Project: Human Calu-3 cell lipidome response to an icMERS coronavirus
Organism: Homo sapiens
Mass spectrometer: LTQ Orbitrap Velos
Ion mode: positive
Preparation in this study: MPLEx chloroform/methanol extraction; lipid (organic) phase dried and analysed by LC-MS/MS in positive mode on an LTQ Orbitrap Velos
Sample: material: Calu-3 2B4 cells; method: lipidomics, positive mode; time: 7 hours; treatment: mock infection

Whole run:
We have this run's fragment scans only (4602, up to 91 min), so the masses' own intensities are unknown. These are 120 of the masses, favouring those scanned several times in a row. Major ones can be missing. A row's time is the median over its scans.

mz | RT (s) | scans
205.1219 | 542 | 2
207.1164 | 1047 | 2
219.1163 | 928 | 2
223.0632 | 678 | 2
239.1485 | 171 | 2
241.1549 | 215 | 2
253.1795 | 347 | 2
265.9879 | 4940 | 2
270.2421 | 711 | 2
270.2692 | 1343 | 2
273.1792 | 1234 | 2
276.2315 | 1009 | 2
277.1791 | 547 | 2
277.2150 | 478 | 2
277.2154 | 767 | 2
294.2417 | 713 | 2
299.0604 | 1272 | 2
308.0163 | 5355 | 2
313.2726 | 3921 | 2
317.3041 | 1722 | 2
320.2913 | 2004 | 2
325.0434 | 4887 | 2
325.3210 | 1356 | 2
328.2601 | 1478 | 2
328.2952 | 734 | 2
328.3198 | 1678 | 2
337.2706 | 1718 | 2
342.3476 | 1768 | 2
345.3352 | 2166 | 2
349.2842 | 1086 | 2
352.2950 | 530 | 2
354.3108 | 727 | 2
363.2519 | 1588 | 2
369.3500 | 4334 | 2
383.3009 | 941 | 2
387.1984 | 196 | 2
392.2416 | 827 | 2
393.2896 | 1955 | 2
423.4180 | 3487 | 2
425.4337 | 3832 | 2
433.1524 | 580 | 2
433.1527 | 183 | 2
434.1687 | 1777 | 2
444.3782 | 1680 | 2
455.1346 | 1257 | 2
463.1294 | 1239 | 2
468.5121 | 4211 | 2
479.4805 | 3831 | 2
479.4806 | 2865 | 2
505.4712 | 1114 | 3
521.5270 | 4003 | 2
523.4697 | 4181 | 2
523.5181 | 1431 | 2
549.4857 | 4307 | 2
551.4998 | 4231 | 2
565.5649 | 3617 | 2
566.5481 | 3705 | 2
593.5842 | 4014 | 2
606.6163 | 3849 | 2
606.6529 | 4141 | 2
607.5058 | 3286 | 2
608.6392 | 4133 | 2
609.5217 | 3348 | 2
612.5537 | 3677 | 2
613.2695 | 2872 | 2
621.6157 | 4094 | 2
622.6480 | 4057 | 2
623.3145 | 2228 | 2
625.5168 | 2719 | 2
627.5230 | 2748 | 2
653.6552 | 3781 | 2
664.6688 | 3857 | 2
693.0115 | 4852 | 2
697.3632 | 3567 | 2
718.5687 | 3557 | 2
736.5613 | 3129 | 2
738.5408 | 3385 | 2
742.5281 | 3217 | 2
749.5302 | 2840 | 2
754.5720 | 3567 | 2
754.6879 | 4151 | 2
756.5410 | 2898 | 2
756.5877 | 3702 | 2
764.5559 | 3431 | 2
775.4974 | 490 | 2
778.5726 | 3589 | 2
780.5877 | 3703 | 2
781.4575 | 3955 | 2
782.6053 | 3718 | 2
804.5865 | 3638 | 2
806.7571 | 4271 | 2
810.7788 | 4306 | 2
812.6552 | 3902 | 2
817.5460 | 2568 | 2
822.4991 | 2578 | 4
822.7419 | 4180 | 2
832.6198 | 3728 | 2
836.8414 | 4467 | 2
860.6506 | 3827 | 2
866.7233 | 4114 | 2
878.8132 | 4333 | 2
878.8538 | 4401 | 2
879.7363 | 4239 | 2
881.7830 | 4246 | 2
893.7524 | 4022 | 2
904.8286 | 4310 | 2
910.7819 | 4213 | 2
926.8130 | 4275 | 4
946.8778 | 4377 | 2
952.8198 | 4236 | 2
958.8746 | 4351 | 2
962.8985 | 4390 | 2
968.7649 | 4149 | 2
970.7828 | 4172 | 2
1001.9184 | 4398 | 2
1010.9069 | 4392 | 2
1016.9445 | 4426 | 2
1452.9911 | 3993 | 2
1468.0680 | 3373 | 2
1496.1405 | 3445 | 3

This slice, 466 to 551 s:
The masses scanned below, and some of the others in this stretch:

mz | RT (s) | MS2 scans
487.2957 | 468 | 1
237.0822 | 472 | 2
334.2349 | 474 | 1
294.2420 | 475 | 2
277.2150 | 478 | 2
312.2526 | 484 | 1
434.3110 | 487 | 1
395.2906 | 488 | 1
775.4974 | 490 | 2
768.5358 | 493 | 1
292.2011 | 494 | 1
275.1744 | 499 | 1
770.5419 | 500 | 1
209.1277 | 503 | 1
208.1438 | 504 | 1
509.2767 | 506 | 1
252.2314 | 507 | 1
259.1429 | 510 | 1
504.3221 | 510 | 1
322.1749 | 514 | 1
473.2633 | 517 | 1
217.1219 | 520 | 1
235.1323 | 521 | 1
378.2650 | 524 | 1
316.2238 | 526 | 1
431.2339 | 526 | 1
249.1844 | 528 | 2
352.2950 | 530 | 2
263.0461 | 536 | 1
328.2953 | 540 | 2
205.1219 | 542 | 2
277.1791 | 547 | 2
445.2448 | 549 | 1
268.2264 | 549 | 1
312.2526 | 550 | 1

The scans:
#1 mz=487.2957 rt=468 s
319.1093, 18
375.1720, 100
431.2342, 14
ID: [M+H]+ of C29H43O4P; best candidate, uncertain: CC(C)(C)c1cc2c(c(C(C)(C)C)c1)OP(=O)(O)Oc1c(cc(C(C)(C)C)cc1C(C)(C)C)C2. Likely class: Organic phosphoric acids and derivatives.
Assigned peaks: 431.2342: C25H36O4P+ loss of C4H8 | 375.1720: C21H28O4P+ | 319.1093: C17H20O4P+
Structure candidates for C29H43O4P [M+H]+, most likely first: CC(C)(C)c1cc2c(c(C(C)(C)C)c1)OP(=O)(O)Oc1c(cc(C(C)(C)C)cc1C(C)(C)C)C2 (0.53) | CC(C)(C)c1ccc2c(C(C)(C)C)c1Cc1c(C(C)(C)C)ccc(c1C(C)(C)C)OP(=O)(O)O2 (0.04) | COP1(=O)Oc2c(cc(C(C)(C)C)cc2C(C)(C)C)-c2cc(C(C)(C)C)cc(C(C)(C)C)c2O1 (0.04) | CC(C)(C)c1cc2c(c(C(C)(C)C)c1)Cc1c(cc(C(C)(C)C)cc1C(C)(C)C)OP(=O)(O)O2 (0.04) | none of these (0.35)

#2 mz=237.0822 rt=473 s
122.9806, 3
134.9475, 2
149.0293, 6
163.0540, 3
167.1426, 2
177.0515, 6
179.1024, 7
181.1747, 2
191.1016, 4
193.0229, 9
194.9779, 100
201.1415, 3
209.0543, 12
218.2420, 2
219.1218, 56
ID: Reads as inorganic or metal-containing ion. A better scan would help confirm this.

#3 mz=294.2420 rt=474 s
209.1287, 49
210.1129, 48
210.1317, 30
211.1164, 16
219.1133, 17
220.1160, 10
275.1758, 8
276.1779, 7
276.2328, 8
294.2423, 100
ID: Tentative composition C18H32NO2+. A better scan would help confirm this.

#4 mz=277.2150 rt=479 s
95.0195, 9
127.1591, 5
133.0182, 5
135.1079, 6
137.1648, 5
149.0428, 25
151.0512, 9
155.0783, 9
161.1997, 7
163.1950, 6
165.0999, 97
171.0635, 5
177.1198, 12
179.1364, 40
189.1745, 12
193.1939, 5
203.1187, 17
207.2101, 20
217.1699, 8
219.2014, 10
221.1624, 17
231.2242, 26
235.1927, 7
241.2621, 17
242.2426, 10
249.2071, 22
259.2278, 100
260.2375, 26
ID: Ion formula C18H29O2+; adduct and structure open. A better scan would help confirm this. Much of the strong signal is not assigned to this ion.

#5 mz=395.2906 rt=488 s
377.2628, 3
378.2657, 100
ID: Tentative composition C23H35N6+. A better scan would help confirm this.
Assigned peaks: 378.2657: C23H32N5+ loss of NH3

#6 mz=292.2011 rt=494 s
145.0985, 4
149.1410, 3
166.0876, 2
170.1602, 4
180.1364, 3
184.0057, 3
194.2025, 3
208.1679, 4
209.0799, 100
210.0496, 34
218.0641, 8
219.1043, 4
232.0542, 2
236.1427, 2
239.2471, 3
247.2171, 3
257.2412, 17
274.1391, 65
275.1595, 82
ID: Ion formula C16H26N3O2+; adduct and structure open. A better scan would help confirm this. Much of the strong signal is not assigned to this ion.

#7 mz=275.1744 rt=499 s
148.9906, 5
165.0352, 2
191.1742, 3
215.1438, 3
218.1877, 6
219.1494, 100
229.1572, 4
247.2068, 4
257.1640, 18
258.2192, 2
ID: C16H23N2O2+; most likely C16H22N2O2 as [M+H]+. No structure assigned.
Assigned peaks: 257.1640: C16H21N2O+ loss of H2O | 219.1494: C13H19N2O+ loss of C3H4O

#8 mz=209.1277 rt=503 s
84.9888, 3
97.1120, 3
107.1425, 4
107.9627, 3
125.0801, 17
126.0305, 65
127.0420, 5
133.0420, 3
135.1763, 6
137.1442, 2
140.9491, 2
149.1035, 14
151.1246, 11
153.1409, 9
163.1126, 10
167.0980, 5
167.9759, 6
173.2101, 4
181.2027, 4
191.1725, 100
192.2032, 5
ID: Tentative composition C11H17N2O2+. Much of the strong signal is not assigned to this ion.

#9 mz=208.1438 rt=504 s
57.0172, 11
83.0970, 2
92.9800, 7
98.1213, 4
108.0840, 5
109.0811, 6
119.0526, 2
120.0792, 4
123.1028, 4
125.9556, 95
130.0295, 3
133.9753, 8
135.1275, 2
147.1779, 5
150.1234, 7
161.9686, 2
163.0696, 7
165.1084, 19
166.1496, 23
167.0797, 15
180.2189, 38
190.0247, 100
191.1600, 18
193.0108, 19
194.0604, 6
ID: Ion formula C11H18N3O+; adduct and structure open. A better scan would help confirm this. Much of the strong signal is not assigned to this ion.

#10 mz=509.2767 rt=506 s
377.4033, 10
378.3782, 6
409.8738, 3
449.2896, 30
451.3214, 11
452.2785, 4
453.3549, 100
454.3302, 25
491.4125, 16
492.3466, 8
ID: Tentative composition C29H43NaO4P+. Another ion of the same compound would help confirm this.

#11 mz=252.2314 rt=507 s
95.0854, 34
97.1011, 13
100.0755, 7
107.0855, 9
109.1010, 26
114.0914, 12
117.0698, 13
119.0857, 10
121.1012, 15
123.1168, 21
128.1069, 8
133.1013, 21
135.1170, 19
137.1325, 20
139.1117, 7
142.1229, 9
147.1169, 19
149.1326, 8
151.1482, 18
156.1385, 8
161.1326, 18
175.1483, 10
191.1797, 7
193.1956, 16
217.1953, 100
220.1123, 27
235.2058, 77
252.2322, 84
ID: C16H30NO+; most likely C16H29NO as [M+H]+. No structure assigned.
Assigned peaks: 252.2322: precursor | 235.2058: C16H27O+ loss of NH3 | 217.1953: C16H25+ loss of H2O + NH3 | 193.1956: C14H25+ loss of C2H5NO | 191.1797: C14H23+ loss of C2H7NO | 175.1483: C13H19+ | 156.1385: C9H18NO+ loss of C7H12 | 151.1482: C11H19+ | 149.1326: C11H17+ | 142.1229: C8H16NO+ | 139.1117: C9H15O+ | 137.1325: C10H17+ | 135.1170: C10H15+ | 133.1013: C10H13+ | 128.1069: C7H14NO+ | 123.1168: C9H15+ | 121.1012: C9H13+ | 119.0857: C9H11+ | 117.0698: C9H9+ | 114.0914: C6H12NO+ | 109.1010: C8H13+ | 107.0855: C8H11+ | 100.0755: C5H10NO+ | 97.1011: C7H13+ | 95.0854: C7H11+

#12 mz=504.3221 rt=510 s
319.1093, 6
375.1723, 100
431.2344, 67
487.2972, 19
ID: Tentative composition C29H47NO4P+.
Assigned peaks: 487.2972: C29H44O4P+ loss of NH3 | 431.2344: C25H36O4P+ loss of C4H11N | 375.1723: C21H28O4P+ | 319.1093: C17H20O4P+
Structure candidates for C29H43O4P [M+NH4]+, most likely first: CC(C)(C)c1cc2c(c(C(C)(C)C)c1)OP(=O)(O)Oc1c(cc(C(C)(C)C)cc1C(C)(C)C)C2 (0.47) | none of these (0.53)

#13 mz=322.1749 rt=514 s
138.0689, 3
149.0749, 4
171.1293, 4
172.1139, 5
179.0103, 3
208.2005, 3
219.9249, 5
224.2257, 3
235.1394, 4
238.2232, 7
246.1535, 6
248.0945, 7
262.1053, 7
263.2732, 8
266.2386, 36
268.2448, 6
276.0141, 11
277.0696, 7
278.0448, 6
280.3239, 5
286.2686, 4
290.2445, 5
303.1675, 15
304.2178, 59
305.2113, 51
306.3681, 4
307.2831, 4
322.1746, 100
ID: Tentative composition C16H24N3O4+. A better scan would help confirm this. Much of the strong signal is not assigned to this ion.

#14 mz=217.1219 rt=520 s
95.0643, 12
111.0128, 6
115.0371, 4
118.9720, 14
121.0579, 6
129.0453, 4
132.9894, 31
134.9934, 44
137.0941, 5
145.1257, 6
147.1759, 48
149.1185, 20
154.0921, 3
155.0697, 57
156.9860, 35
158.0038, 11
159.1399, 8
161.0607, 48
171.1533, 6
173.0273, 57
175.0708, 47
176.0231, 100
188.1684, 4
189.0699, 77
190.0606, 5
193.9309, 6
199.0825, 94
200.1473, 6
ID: Ion formula C14H17O2+; adduct and structure open. A better scan would help confirm this. Much of the strong signal is not assigned to this ion.

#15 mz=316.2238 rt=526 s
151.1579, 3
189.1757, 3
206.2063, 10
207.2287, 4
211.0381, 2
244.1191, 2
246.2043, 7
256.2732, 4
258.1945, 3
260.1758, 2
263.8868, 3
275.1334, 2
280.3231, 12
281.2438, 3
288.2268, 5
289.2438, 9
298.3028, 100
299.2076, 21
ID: Ion formula C18H31NNaO2+; adduct and structure open. Another ion of the same compound would help confirm this.

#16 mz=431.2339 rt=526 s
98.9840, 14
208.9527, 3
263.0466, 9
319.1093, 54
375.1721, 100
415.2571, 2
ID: Precursor loses C4H8 to 375.1721. Ranked ion formulas (unconfirmed): C25H36O4P+ 0.15. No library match.

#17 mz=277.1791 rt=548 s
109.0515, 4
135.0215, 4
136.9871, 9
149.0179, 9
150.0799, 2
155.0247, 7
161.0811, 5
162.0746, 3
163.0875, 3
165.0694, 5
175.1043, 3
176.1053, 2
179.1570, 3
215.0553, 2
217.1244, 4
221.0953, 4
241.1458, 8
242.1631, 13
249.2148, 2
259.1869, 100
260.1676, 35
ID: Tentative composition C17H25O3+. A better scan would help confirm this. Much of the strong signal is not assigned to this ion.

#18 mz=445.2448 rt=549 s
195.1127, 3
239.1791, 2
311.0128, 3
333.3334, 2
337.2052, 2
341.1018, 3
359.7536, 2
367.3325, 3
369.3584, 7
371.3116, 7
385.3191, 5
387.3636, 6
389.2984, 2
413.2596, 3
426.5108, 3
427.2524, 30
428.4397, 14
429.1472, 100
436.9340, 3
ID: Reads as siloxane background ion. A better scan would help confirm this.

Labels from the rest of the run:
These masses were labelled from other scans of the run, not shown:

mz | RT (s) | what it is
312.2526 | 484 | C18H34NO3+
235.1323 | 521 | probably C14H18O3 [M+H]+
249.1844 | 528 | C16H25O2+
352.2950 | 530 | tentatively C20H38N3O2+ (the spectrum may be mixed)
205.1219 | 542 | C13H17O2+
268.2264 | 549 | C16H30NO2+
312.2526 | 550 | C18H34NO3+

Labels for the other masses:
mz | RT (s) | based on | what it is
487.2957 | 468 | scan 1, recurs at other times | tentatively CC(C)(C)c1cc2c(c(C(C)(C)C)c1)OP(=O)(O)Oc1c(cc(C(C)(C)C)cc1C(C)(C)C)C2, C29H43O4P [M+H]+, usually a lab contaminant (perhaps background, or a peak's tail)
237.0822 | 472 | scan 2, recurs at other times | probably an inorganic or metal-containing ion (perhaps background, or a peak's tail)
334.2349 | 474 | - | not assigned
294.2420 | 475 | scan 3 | tentatively C18H32NO2+
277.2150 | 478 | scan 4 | probably C18H29O2+ (the spectrum may be mixed)
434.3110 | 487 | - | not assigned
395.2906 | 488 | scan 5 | tentatively C23H35N6+
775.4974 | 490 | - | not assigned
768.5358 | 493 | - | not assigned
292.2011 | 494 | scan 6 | probably C16H26N3O2+ (the spectrum may be mixed)
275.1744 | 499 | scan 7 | probably C16H22N2O2 [M+H]+
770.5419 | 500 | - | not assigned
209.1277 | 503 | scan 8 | tentatively C11H17N2O2+ (the spectrum may be mixed)
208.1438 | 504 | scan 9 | probably C11H18N3O+ (the spectrum may be mixed)
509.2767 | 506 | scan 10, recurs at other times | tentatively C29H43NaO4P+ (perhaps background, or a peak's tail)
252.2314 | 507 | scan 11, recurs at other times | probably C16H29NO [M+H]+ (perhaps background, or a peak's tail)
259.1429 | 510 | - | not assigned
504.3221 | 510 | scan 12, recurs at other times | tentatively C29H47NO4P+ (perhaps background, or a peak's tail)
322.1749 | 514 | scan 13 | tentatively C16H24N3O4+ (the spectrum may be mixed)
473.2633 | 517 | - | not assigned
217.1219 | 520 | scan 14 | probably C14H17O2+ (the spectrum may be mixed)
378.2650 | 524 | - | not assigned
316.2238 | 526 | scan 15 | probably C18H31NNaO2+
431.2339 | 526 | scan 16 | not assigned
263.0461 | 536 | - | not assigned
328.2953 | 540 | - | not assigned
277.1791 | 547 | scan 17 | tentatively C17H25O3+ (the spectrum may be mixed)
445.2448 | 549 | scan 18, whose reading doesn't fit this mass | not assigned